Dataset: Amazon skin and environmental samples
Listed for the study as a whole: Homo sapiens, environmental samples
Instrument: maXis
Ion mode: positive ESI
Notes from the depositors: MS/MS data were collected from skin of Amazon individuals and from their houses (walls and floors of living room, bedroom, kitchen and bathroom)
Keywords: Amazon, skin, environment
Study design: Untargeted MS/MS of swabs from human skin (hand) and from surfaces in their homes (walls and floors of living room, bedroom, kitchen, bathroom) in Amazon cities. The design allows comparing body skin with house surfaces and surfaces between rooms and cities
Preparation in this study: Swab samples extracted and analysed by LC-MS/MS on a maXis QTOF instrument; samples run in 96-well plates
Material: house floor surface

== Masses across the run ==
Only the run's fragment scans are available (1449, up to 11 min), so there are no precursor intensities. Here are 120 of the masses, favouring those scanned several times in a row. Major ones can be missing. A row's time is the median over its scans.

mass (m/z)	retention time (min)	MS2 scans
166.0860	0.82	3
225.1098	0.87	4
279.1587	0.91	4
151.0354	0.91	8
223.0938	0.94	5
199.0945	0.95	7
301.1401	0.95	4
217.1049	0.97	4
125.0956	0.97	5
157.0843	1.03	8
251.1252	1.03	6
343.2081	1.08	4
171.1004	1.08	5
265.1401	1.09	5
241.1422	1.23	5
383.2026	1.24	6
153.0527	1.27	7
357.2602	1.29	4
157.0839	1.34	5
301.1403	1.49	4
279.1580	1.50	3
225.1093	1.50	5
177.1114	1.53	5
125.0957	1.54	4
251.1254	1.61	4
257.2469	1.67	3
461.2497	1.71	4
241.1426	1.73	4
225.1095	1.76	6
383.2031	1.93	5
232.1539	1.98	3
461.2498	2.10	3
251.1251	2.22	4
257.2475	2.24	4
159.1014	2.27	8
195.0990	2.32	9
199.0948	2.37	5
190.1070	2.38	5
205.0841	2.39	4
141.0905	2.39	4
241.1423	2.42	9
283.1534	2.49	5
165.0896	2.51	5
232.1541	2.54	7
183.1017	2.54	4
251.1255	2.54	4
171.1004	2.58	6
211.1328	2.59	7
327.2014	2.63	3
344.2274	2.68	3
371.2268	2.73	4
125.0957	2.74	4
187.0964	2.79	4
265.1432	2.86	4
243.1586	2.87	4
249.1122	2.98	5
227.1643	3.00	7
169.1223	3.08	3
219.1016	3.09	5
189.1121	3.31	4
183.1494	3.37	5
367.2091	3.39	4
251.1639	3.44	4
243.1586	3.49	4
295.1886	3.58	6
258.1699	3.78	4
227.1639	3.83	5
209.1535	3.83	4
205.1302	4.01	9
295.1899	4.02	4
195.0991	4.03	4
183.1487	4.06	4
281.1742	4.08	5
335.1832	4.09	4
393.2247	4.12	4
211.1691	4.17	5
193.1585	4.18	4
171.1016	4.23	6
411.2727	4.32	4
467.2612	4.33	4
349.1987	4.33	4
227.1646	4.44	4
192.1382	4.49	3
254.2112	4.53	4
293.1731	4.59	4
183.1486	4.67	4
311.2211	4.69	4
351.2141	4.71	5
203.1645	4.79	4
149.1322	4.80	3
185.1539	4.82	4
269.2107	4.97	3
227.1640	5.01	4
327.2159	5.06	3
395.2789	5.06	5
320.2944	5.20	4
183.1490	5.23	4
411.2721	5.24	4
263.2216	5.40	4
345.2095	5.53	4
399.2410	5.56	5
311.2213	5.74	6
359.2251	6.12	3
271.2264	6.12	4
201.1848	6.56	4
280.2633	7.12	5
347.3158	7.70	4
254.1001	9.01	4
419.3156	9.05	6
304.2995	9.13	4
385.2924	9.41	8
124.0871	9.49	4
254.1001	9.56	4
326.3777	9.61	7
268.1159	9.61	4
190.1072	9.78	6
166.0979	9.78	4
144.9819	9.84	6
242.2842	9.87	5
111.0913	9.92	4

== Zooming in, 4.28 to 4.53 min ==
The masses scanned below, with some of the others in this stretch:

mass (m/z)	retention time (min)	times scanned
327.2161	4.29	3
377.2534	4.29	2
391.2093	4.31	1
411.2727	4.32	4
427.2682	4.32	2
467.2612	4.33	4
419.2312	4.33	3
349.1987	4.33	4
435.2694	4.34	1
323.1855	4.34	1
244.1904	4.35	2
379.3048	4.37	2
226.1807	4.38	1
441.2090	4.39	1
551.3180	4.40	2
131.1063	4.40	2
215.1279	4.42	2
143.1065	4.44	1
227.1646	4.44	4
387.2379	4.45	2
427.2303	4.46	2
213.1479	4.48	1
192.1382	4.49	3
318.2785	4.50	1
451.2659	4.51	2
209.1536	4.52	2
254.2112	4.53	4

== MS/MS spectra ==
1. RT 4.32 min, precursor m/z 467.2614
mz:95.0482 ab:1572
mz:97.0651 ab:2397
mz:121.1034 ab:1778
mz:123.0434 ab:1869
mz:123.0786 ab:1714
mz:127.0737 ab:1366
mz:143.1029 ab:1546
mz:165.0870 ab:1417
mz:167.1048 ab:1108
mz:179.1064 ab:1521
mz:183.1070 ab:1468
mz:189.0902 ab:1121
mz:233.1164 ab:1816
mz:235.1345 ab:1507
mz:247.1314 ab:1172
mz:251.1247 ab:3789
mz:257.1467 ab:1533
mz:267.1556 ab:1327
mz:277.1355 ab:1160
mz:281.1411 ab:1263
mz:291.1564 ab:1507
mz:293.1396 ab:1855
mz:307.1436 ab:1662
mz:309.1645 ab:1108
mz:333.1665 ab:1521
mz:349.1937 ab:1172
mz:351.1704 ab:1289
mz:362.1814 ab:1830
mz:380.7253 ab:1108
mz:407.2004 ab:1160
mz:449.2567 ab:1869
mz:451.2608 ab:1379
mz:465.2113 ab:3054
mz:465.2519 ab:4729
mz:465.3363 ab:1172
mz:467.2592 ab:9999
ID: Ion formula probably C23H40NaO8+. This spectrum alone may not be enough to confirm it.

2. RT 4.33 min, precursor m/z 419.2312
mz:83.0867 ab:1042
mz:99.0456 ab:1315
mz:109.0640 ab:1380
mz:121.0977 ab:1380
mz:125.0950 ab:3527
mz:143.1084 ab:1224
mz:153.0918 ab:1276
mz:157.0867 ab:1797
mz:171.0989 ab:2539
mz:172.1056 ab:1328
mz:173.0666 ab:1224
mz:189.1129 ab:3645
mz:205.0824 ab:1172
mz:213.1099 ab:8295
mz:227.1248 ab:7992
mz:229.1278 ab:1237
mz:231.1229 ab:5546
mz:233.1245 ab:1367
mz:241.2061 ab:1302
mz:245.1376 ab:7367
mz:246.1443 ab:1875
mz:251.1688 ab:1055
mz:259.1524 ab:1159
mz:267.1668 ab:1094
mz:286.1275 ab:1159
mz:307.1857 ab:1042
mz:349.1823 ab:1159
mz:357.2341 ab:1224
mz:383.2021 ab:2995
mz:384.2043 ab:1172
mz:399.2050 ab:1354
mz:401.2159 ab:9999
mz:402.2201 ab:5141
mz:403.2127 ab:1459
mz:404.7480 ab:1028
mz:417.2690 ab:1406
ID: Small ions: 157.0867 C8H13O3+.

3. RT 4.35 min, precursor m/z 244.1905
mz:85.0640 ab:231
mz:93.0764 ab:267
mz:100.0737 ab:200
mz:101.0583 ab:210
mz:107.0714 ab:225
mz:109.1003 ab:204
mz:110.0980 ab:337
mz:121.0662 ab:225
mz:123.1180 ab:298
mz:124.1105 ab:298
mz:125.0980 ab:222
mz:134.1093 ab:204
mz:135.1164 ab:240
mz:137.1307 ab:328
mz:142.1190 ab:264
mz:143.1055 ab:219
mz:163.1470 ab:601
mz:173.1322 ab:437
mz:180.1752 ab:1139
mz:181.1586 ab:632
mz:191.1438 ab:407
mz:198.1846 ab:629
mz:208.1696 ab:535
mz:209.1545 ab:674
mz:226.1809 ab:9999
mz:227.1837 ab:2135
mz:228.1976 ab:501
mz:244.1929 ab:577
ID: Ion C13H26NO3+, likely [M+H]+ of C13H25NO3; structure open. (p = 0.94).
Peak formulas, by exact mass:
- m/z 173.1322 C13H17+
- m/z 180.1752 C12H22N+ (loss of CH2O2 + H2O)
- m/z 181.1586 C12H21O+ (loss of CH5NO2)
- m/z 191.1438 C13H19O+ (loss of 2 H2O + NH3)
- m/z 198.1846 C12H24NO+ (loss of CH2O2)
- m/z 208.1696 C13H22NO+ (loss of 2 H2O)
- m/z 209.1545 C13H21O2+ (loss of H2O + NH3)
- m/z 226.1809 C13H24NO2+ (loss of H2O)
- m/z 244.1929 C13H26NO3+ (precursor)

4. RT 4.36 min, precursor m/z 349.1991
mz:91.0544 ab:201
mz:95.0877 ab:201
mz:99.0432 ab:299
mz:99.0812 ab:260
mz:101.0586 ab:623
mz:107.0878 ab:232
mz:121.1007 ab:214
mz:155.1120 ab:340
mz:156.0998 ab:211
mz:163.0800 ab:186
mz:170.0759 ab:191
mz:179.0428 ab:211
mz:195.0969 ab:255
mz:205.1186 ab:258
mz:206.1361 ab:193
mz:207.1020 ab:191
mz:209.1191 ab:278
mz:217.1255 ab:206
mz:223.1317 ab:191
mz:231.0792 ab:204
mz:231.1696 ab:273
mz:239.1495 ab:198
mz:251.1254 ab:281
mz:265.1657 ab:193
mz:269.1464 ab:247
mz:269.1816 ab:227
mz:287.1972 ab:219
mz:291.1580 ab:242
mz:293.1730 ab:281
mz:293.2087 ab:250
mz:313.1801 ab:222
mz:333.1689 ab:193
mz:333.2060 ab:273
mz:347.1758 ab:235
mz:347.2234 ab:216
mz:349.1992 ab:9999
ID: Ion formula probably C18H30NaO5+. Another ion of the same compound would help confirm this.

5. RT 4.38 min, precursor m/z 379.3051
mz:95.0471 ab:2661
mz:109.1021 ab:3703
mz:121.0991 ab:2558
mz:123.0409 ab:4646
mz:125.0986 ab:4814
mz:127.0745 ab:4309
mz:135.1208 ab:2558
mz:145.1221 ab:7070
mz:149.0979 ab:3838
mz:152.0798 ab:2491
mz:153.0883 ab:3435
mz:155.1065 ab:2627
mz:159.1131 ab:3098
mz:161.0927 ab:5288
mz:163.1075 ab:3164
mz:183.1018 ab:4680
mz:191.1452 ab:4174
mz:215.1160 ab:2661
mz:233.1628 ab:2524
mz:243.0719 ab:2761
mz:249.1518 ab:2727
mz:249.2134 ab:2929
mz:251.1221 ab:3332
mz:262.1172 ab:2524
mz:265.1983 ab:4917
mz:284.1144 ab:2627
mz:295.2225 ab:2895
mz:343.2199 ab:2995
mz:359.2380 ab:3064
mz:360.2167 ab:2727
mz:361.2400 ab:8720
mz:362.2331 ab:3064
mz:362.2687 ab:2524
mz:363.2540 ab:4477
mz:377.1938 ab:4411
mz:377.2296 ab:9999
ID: Ion formula probably C20H43O6+. This scan alone may not settle the call. Much of the strong signal is not assigned to this ion.

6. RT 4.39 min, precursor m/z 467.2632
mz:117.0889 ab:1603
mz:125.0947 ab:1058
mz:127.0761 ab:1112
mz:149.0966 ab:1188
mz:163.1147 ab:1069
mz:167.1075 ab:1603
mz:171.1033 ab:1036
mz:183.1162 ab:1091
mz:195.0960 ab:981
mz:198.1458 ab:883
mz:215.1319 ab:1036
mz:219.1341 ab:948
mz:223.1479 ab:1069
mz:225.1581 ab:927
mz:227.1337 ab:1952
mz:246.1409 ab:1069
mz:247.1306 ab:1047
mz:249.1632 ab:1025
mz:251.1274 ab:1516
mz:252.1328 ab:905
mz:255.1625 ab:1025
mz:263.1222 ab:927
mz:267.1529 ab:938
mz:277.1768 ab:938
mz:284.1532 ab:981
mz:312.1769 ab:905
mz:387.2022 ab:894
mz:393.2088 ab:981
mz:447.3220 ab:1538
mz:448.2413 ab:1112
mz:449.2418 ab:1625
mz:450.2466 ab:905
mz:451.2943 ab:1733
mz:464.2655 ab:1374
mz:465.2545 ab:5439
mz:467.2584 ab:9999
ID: Small ions: 149.0966 C10H13O+, 127.0761 C7H11O2+.

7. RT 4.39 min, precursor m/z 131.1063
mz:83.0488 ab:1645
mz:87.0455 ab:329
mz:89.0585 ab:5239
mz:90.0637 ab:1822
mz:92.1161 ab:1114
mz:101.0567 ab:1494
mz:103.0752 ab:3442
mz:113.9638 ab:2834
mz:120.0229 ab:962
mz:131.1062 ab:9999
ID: Ion formula C7H15O2+; adduct and structure open. This scan alone may not settle the call.

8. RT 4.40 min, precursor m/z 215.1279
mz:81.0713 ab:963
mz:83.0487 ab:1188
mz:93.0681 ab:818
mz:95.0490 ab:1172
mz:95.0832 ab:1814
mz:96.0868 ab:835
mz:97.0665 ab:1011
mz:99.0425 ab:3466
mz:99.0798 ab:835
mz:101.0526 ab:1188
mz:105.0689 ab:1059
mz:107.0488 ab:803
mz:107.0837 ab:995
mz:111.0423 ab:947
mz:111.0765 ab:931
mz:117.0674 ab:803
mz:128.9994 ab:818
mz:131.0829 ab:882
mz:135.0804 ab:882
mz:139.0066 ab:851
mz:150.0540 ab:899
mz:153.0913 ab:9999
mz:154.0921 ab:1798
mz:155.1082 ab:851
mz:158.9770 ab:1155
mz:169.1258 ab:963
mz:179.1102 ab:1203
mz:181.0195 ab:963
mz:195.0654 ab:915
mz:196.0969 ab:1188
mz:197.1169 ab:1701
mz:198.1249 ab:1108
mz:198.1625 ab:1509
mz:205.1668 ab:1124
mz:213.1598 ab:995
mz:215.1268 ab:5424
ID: Ion formula probably C11H19O4+. (p = 0.83).
Peak formulas, by exact mass:
- m/z 83.0487 C5H7O+ (loss of C6H12O3)
- m/z 95.0490 C6H7O+ (loss of C5H12O3)
- m/z 99.0798 C6H11O+ (loss of C5H8O3)
- m/z 105.0689 C8H9+
- m/z 107.0488 C7H7O+
- m/z 135.0804 C9H11O+
- m/z 153.0913 C9H13O2+ (loss of C2H6O2)
- m/z 197.1169 C11H17O3+ (loss of H2O)
- m/z 215.1268 C11H19O4+ (precursor)

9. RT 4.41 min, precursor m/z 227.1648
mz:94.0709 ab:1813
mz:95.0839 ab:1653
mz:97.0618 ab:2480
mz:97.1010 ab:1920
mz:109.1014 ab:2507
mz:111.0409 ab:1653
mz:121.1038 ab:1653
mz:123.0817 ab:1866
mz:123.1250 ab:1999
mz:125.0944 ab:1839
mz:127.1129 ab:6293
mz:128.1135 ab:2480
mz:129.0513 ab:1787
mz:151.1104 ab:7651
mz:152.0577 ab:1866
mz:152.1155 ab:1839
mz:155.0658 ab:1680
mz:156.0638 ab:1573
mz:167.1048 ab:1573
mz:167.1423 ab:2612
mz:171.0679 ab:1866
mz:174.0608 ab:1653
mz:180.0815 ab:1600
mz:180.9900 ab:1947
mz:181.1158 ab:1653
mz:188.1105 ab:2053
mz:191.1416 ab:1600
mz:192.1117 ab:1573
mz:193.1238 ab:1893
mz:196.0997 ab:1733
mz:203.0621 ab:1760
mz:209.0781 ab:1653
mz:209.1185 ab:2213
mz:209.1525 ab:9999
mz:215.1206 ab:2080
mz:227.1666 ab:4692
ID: Ion formula C13H23O3+; adduct and structure open. This scan alone may not settle the call.

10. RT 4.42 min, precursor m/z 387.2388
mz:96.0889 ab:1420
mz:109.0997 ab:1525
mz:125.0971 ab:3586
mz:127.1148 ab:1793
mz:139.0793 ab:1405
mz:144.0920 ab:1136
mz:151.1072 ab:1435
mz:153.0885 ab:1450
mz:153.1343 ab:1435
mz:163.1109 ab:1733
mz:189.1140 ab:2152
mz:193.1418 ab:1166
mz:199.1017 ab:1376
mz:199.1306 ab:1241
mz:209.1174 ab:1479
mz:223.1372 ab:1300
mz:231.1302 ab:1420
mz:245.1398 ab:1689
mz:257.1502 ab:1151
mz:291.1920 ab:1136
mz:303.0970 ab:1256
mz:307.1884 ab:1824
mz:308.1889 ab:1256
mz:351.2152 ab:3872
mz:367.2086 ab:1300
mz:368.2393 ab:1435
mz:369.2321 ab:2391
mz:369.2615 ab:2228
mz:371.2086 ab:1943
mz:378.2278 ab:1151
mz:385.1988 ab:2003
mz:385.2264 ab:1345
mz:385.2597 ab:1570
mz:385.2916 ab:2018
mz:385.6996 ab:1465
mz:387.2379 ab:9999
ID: Ion formula probably C20H35O7+.

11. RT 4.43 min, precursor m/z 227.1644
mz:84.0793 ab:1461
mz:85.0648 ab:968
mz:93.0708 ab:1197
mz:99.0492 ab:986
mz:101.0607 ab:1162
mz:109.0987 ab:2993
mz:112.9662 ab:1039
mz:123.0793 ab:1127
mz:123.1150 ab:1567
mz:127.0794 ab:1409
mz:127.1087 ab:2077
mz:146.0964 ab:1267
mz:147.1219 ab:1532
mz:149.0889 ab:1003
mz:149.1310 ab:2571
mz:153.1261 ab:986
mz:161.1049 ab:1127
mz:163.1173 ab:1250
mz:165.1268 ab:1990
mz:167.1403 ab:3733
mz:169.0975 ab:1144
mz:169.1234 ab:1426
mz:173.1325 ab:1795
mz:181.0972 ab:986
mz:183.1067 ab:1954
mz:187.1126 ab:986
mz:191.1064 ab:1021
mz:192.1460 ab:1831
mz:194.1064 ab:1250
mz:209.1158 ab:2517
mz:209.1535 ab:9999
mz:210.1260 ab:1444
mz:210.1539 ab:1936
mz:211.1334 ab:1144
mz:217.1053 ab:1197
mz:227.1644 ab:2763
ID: Neutral losses: H2O to 209.1535, 3 H2O to 173.1325. Small ions: 169.1234 C10H17O2+, 101.0607 C5H9O2+, 93.0708 C7H9+.

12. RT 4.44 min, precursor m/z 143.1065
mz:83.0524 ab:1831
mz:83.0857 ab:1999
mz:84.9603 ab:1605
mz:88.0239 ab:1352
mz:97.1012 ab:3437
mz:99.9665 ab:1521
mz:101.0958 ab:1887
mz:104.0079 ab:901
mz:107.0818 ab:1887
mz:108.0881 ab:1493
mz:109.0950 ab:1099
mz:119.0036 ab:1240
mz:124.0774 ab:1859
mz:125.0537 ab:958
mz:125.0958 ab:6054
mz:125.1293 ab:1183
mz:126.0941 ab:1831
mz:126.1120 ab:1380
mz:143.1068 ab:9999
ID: Ion formula C8H15O2+; adduct and structure open.

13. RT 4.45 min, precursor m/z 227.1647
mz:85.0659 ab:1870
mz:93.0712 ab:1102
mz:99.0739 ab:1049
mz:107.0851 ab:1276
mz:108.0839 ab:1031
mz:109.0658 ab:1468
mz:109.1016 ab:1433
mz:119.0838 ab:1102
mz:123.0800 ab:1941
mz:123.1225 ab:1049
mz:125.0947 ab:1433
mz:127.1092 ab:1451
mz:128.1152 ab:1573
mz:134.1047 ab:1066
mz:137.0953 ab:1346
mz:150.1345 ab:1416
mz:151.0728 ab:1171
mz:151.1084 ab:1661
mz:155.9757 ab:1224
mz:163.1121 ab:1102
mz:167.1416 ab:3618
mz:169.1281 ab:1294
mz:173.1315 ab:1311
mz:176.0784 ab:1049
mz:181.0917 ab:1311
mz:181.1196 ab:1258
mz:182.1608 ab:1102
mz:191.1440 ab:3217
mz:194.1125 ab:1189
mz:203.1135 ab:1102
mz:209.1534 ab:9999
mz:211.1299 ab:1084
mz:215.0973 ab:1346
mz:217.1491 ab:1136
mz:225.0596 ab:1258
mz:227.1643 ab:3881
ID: Ion formula C13H23O3+; adduct and structure open.

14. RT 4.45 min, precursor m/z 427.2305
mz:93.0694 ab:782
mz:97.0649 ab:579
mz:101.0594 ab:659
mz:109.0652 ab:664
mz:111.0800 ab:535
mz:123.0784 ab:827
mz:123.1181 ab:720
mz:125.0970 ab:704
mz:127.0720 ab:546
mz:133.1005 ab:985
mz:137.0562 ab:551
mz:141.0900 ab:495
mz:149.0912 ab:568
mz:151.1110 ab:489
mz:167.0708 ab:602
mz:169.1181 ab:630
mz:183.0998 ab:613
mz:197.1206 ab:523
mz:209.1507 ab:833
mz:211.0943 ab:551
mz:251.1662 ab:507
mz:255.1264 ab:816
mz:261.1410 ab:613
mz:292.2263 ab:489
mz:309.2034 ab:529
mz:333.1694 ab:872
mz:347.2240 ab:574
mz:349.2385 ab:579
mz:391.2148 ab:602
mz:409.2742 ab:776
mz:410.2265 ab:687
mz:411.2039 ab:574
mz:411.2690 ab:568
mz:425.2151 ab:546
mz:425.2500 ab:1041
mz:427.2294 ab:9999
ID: Ion formula C20H36NaO8+; adduct and structure open. (p = 0.93). Likely class: Fatty Acyls. Another ion of the same compound would help confirm this.
Peak formulas, by exact mass:
- m/z 93.0694 C7H9+
- m/z 97.0649 C6H9O+
- m/z 101.0594 C5H9O2+
- m/z 109.0652 C7H9O+
- m/z 111.0800 C7H11O+
- m/z 123.0784 C6H12NaO+
- m/z 125.0970 C8H13O+
- m/z 127.0720 C5H12NaO2+
- m/z 133.1005 C10H13+
- m/z 137.0562 C6H10NaO2+
- m/z 141.0900 C8H13O2+
- m/z 151.1110 C10H15O+
- m/z 167.0708 C9H11O3+
- m/z 183.0998 C8H16NaO3+
- m/z 209.1507 C11H22NaO2+
- m/z 211.0943 C9H16NaO4+
- m/z 309.2034 C16H30NaO4+ (loss of C4H6O4)
- m/z 427.2294 C20H36NaO8+ (precursor)

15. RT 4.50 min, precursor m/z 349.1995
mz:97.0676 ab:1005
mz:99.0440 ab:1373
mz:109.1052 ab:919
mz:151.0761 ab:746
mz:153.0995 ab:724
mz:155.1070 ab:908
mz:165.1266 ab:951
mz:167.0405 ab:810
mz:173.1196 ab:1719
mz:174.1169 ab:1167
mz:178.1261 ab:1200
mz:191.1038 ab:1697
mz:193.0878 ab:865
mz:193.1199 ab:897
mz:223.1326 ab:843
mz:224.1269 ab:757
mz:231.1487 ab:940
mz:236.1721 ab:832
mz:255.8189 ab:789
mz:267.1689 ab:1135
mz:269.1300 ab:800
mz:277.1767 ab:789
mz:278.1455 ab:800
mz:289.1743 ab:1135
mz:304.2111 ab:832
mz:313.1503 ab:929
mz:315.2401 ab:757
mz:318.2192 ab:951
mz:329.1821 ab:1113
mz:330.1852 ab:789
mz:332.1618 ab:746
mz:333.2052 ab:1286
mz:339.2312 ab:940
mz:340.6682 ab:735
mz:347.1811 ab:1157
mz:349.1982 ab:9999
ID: Ion formula probably C18H30NaO5+. Another ion of the same compound would help confirm this.

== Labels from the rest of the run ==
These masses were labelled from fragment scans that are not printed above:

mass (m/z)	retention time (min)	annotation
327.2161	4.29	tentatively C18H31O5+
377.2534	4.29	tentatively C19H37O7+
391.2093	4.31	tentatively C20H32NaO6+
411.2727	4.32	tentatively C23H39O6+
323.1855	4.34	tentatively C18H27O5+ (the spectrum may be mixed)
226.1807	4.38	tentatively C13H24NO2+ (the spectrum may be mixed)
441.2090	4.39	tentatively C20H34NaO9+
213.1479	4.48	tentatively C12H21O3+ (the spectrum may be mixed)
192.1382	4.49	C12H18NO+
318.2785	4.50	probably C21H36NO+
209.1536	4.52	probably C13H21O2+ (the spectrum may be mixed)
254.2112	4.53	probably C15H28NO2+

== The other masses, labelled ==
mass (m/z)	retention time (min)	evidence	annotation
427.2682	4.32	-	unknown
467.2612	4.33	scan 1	tentatively C23H40NaO8+
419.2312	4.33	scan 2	unknown
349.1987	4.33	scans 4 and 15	tentatively C18H30NaO5+
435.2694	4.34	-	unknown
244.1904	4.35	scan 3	probably C13H25NO3 [M+H]+
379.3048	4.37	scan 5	tentatively C20H43O6+ (the spectrum may be mixed)
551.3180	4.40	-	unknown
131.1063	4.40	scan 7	probably C7H15O2+
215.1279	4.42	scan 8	tentatively C11H19O4+
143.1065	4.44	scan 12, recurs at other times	probably C8H15O2+ (perhaps background, or a peak's tail)
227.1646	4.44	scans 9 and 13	probably C13H23O3+
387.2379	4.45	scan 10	tentatively C20H35O7+
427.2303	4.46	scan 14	probably C20H36NaO8+
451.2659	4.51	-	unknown